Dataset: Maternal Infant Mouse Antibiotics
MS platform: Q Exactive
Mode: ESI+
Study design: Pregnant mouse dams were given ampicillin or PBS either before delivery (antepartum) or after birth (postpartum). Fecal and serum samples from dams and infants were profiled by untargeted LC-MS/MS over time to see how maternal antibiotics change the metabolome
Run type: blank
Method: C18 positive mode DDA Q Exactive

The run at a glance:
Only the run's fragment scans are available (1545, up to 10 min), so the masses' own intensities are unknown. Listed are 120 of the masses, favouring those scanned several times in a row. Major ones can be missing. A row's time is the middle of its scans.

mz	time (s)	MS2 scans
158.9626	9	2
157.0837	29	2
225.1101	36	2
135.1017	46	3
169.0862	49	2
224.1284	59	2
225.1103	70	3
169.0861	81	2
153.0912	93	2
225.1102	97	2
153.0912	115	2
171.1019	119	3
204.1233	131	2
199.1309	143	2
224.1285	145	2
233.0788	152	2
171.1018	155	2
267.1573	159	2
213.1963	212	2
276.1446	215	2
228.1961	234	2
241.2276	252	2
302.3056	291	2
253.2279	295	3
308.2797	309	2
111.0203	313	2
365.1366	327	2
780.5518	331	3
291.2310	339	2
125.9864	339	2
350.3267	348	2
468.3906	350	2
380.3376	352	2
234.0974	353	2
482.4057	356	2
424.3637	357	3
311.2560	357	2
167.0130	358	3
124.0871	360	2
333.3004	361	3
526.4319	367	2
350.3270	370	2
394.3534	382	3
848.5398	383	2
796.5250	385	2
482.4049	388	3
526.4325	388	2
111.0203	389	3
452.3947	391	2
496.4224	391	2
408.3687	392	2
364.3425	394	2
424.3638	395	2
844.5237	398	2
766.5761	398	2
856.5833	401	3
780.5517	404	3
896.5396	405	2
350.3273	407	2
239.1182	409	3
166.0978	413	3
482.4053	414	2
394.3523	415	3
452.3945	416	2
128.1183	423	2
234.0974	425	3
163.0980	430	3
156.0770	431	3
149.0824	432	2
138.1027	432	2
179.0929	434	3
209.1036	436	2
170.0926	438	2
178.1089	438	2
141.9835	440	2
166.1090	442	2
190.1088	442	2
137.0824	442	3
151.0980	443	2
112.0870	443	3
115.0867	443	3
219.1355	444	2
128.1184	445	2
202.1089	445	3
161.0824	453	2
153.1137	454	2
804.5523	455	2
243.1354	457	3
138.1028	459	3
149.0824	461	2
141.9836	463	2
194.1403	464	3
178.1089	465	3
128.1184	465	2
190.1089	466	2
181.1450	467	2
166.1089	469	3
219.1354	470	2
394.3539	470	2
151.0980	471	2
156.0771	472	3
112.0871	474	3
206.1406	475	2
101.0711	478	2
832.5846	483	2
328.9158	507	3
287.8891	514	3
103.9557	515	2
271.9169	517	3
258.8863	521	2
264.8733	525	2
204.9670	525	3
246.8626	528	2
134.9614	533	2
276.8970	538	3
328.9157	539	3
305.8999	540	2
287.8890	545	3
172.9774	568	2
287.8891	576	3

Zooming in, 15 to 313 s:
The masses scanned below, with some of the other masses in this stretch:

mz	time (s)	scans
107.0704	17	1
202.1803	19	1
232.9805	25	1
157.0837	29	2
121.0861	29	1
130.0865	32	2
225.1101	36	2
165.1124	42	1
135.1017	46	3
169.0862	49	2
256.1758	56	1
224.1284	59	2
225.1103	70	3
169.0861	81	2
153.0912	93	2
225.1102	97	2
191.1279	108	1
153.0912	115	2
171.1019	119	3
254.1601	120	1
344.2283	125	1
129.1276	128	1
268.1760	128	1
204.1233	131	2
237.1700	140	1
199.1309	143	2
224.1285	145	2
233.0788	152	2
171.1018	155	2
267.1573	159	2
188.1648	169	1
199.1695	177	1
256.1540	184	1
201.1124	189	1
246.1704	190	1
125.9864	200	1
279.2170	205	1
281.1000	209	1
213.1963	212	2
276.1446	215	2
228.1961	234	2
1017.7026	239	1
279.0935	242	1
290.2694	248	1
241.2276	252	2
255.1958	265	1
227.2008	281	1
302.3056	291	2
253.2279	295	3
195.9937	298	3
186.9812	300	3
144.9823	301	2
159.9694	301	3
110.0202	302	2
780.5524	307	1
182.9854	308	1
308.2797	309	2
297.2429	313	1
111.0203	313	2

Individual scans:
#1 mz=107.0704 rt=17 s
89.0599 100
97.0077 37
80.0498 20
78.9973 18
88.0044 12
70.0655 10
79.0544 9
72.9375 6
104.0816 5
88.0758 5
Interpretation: Likely formula C4H10O3 ([M+H]+, ion C4H11O3+). (p = 0.99). Class: Organooxygen compounds.
Structure candidates for C4H10O3 [M+H]+, most likely first:
Diethylene glycol, OCCOCCO (0.38)
other (0.62)
Peak formulas, by exact mass:
89.0599 C4H9O2+ loss of H2O

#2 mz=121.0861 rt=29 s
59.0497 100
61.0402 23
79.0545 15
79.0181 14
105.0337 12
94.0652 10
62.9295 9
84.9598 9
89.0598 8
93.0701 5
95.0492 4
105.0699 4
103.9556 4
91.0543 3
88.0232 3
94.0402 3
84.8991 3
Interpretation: Likely formula C5H12O3 ([M+H]+, ion C5H13O3+). (p = 0.97). Class: Organooxygen compounds.
Structure candidates for C5H12O3 [M+H]+, most likely first:
2-(2-Methoxyethoxy)ethanol, COCCOCCO (0.38)
other (0.62)
Peak formulas, by exact mass:
89.0598 C4H9O2+ loss of CH4O
59.0497 C3H7O+ loss of C2H6O2

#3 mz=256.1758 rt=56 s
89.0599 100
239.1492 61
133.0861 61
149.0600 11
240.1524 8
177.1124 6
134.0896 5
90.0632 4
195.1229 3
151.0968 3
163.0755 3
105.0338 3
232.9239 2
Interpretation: [M+NH4]+ of C10H22O6: pentaethylene glycol, OCCOCCOCCOCCOCCO. (p = 0.90). Class: Organooxygen compounds.
Structure candidates for C10H22O6 [M+NH4]+, most likely first:
pentaethylene glycol, OCCOCCOCCOCCOCCO (0.90)
other (0.10)
Peak formulas, by exact mass:
239.1492 C10H23O6+ loss of NH3
177.1124 C8H17O4+
133.0861 C6H13O3+
89.0599 C4H9O2+

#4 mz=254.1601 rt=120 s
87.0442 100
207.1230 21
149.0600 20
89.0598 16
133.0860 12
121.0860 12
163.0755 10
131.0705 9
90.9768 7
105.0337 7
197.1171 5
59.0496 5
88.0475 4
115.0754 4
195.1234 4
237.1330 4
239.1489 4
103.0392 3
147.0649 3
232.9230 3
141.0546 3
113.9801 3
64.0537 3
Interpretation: Likely formula C10H20O6 ([M+NH4]+, ion C10H24NO6+). (p = 0.99).
Peak formulas, by exact mass:
207.1230 C9H19O5+ loss of CH5NO
195.1234 C8H19O5+ loss of C2H5NO
133.0860 C6H13O3+
131.0705 C6H11O3+
121.0860 C5H13O3+
115.0754 C6H11O2+
105.0337 C7H5O+
89.0598 C4H9O2+
87.0442 C4H7O2+
59.0496 C3H7O+

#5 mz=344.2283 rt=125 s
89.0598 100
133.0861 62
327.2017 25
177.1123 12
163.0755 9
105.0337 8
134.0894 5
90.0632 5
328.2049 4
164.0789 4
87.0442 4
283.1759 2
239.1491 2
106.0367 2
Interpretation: [M+NH4]+ of C14H30O8: heptaethylene glycol, OCCOCCOCCOCCOCCOCCOCCO. (p = 0.96). Class: Organooxygen compounds.
Structure candidates for C14H30O8 [M+NH4]+, most likely first:
heptaethylene glycol, OCCOCCOCCOCCOCCOCCOCCO (0.96)
other (0.04)
Peak formulas, by exact mass:
327.2017 C14H31O8+ loss of NH3
177.1123 C8H17O4+
163.0755 C10H11O2+
133.0861 C6H13O3+
105.0337 C7H5O+
89.0598 C4H9O2+

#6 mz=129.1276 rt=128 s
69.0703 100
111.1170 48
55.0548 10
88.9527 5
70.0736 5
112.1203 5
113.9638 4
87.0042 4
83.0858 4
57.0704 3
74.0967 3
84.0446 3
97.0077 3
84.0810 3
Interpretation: Likely formula C8H16O ([M+H]+, ion C8H17O+). (p = 0.91).
Peak formulas, by exact mass:
111.1170 C8H15+ loss of H2O
69.0703 C5H9+ loss of C3H8O
55.0548 C4H7+ loss of C4H10O

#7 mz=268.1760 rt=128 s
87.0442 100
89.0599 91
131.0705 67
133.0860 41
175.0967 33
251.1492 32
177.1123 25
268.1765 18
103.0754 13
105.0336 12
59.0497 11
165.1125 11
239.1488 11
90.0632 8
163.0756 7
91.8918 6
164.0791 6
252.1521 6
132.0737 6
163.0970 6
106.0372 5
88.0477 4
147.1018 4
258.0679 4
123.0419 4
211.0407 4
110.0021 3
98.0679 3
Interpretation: Likely formula C11H22O6 ([M+NH4]+, ion C11H26NO6+). (p = 0.94).
Structure candidates for C11H22O6 [M+NH4]+, most likely first:
COCCOCCOCCOCCOCC=O (0.22)
methyl 3-[2-[2-(2-methoxyethoxy)ethoxy]ethoxy]propanoate, COCCOCCOCCOCCC(=O)OC (0.14)
other (0.64)
Peak formulas, by exact mass:
268.1765 C11H26NO6+ precursor
251.1492 C11H23O6+ loss of NH3
239.1488 C10H23O6+ loss of CH3N
177.1123 C8H17O4+ loss of C3H9NO2
175.0967 C8H15O4+
165.1125 C7H17O4+
163.0970 C7H15O4+
133.0860 C6H13O3+
131.0705 C6H11O3+
105.0336 C7H5O+
103.0754 C5H11O2+
89.0599 C4H9O2+
87.0442 C4H7O2+
59.0497 C3H7O+

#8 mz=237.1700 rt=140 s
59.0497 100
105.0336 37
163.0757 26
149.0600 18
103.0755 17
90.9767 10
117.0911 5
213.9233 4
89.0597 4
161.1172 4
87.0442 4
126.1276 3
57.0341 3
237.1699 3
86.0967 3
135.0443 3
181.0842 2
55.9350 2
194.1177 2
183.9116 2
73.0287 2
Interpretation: Likely formula C11H24O5 ([M+H]+, ion C11H25O5+). (p = 0.98). Class: Organooxygen compounds.
Structure candidates for C11H24O5 [M+H]+, most likely first:
COCCOCCCOCCOCCOC (in silico) (0.09)
COCCOCCOCCCOCCCO (in silico) (0.03)
OCCCOCCCOCCOCCCO (in silico) (0.03)
other (0.85)
Peak formulas, by exact mass:
237.1699 C11H25O5+ precursor
117.0911 C6H13O2+
103.0755 C5H11O2+
59.0497 C3H7O+

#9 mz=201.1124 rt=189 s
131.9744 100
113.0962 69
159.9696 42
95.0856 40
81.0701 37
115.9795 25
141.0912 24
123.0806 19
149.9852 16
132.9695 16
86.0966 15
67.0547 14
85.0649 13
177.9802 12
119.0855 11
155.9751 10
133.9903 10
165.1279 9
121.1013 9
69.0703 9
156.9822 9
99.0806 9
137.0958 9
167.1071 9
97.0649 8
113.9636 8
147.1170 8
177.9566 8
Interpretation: Precursor loses C2H4O2 to 141.0912. Fragments with one fitting formula: 147.1170 C11H15+, 141.0912 C8H13O2+, 123.0806 C8H11O+, 121.1013 C9H13+, 113.0962 C7H13O+, 99.0806 C6H11O+, 97.0649 C6H9O+, 95.0856 C7H11+, 85.0649 C5H9O+, 81.0701 C6H9+, 69.0703 C5H9+, 67.0547 C5H7+.

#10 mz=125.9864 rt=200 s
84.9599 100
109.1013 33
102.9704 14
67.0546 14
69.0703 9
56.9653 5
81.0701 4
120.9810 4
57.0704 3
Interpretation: Likely calcium adduct ion: CaC3H4NO2+. (p = 0.79)

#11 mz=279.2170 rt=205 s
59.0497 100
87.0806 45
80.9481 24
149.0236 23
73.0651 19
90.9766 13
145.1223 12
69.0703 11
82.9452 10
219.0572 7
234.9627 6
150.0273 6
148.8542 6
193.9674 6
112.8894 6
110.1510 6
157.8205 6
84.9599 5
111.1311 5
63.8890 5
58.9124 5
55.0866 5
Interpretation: Tentative formulas, best first: C14H31O5+ 0.55. Top candidate: [M+H]+ of C14H30O5. Under C14H31O5+: fragments: 145.1223 C8H17O2+, 87.0806 C5H11O+, 73.0651 C4H9O+, 69.0703 C5H9+, 59.0497 C3H7O+.

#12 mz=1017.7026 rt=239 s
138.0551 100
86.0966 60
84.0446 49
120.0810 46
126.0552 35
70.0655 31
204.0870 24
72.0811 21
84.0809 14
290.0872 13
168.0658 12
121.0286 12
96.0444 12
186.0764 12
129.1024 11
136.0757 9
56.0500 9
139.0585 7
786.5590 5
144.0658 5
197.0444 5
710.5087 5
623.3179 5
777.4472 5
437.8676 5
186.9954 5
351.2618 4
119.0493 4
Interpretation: Fragments with one fitting formula: 168.0658 C8H10NO3+, 144.0658 C6H10NO3+, 138.0551 C7H8NO2+, 136.0757 C8H10NO+, 129.1024 C6H13N2O+, 126.0552 C6H8NO2+, 120.0810 C8H10N+, 96.0444 C5H6NO+, 86.0966 C5H12N+, 84.0809 C5H10N+, 84.0446 C4H6NO+, 72.0811 C4H10N+, 70.0655 C4H8N+, 56.0500 C3H6N+. Commonly read as 120.0810 (phenylalanine immonium), 86.0966 (leucine or isoleucine immonium), 84.0446 (glutamate or glutamine fragment), though other structures fit.

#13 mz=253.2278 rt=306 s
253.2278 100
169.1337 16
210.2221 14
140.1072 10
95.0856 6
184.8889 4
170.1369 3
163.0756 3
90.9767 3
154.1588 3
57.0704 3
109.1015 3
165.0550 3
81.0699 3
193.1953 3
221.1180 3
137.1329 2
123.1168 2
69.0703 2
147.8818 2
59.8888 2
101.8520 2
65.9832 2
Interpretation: Ion formula probably C15H29N2O+. (p = 0.73).
Peak formulas, by exact mass:
253.2278 C15H29N2O+ precursor
210.2221 C14H28N+ loss of HNCO
193.1953 C14H25+ loss of CH4N2O
169.1337 C9H17N2O+ loss of C6H12
154.1588 C10H20N+ loss of C5H9NO
140.1072 C8H14NO+
137.1329 C10H17+
123.1168 C9H15+
109.1015 C8H13+
95.0856 C7H11+
81.0699 C6H9+
69.0703 C5H9+
57.0704 C4H9+

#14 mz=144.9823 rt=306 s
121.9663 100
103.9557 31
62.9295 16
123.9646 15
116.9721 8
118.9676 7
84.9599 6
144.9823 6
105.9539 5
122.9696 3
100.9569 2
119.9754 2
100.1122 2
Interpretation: Likely inorganic or metal-containing ion. (p = 0.80)

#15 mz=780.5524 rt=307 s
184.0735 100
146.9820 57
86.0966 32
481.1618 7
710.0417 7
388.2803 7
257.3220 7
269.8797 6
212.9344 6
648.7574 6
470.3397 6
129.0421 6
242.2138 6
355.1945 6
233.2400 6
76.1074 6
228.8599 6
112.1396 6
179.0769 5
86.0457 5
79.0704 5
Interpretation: Ion formula probably C42H80NNaO8P+. (p = 0.87). Class: Glycerophospholipids. A better scan would help confirm this.
Peak formulas, by exact mass:
146.9820 C2H5NaO4P+
86.0966 C5H12N+

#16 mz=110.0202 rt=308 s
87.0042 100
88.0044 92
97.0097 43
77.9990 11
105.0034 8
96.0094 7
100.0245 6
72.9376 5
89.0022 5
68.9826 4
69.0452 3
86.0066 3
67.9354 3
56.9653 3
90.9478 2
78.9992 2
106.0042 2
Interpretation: Likely inorganic or metal-containing ion. (p = 0.91)

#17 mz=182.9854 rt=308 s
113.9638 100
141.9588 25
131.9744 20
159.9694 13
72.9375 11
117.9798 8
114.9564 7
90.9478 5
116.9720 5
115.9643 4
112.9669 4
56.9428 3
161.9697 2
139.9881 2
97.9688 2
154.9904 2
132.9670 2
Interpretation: Likely inorganic or metal-containing ion. (p = 0.80)

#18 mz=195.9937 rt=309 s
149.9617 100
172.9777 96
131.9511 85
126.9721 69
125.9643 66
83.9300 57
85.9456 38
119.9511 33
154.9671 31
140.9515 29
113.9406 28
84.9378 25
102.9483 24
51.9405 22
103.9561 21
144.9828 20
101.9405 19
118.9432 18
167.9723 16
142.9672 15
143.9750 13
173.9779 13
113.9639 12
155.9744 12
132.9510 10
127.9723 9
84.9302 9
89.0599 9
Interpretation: Likely inorganic or metal-containing ion. (p = 0.80)

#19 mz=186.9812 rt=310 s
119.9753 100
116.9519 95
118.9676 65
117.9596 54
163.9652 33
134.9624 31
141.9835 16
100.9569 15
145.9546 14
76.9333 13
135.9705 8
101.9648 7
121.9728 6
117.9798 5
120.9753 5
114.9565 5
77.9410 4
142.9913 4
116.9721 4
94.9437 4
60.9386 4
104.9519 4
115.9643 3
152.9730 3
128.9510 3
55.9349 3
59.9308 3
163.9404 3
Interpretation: Likely inorganic or metal-containing ion. (p = 0.80)

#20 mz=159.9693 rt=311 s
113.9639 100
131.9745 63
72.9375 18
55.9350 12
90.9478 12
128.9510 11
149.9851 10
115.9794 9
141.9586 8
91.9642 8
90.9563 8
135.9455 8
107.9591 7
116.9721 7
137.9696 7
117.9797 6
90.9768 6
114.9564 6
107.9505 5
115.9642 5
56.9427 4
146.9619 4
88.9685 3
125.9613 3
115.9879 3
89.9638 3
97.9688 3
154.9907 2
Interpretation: Likely inorganic or metal-containing ion. (p = 0.80)

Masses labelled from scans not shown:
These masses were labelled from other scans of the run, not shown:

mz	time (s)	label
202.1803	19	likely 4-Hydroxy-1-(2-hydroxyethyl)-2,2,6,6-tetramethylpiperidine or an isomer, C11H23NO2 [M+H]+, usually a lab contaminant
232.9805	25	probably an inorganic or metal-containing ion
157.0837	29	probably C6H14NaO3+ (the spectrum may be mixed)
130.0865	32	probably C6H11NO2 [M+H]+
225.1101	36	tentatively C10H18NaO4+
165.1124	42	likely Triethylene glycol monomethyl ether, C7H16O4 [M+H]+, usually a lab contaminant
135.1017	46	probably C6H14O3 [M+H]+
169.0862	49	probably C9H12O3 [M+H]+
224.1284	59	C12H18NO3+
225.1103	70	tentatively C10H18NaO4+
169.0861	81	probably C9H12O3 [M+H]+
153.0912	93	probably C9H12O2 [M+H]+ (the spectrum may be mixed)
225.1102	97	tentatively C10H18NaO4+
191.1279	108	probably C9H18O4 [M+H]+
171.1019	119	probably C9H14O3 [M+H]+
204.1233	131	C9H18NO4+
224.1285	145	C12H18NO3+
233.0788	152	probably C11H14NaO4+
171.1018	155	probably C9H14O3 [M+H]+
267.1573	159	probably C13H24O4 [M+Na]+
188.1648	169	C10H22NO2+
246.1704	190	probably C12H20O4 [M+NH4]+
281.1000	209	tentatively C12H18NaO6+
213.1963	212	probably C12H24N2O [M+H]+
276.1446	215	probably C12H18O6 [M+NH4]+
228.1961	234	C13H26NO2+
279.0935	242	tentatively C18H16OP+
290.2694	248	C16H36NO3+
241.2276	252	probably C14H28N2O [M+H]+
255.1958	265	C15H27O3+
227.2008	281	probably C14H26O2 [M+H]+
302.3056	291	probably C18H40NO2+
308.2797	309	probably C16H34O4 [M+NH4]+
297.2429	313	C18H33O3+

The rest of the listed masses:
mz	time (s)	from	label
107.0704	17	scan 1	probably C4H10O3 [M+H]+
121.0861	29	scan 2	probably C5H12O3 [M+H]+
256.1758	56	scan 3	pentaethylene glycol, C10H22O6 [M+NH4]+, usually a lab contaminant
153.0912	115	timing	probably [M+H-H2O]+ of the molecule that gives 171.1019 (C9H14O3)
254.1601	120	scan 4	probably C10H20O6 [M+NH4]+
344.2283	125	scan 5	heptaethylene glycol, C14H30O8 [M+NH4]+, usually a lab contaminant
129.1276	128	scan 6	probably C8H16O [M+H]+
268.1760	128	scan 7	probably C11H22O6 [M+NH4]+
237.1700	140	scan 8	probably C11H24O5 [M+H]+
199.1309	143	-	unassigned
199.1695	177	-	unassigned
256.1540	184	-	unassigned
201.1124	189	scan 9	unassigned
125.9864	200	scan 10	probably a calcium adduct ion
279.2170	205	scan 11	unassigned
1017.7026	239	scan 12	unassigned
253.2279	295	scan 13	tentatively C15H29N2O+
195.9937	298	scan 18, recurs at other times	probably an inorganic or metal-containing ion (perhaps background, or a peak's tail)
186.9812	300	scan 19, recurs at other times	probably an inorganic or metal-containing ion (perhaps background, or a peak's tail)
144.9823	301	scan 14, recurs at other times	probably an inorganic or metal-containing ion (perhaps background, or a peak's tail)
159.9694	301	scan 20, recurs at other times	probably an inorganic or metal-containing ion (perhaps background, or a peak's tail)
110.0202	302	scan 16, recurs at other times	probably an inorganic or metal-containing ion (perhaps background, or a peak's tail)
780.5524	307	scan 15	tentatively C42H80NNaO8P+
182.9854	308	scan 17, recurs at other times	probably an inorganic or metal-containing ion (perhaps background, or a peak's tail)
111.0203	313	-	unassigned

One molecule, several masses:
- At 119 s, 2 masses probably come from one molecule, C9H14O3: 171.1019 [M+H]+ and 153.0912 [M+H-H2O]+.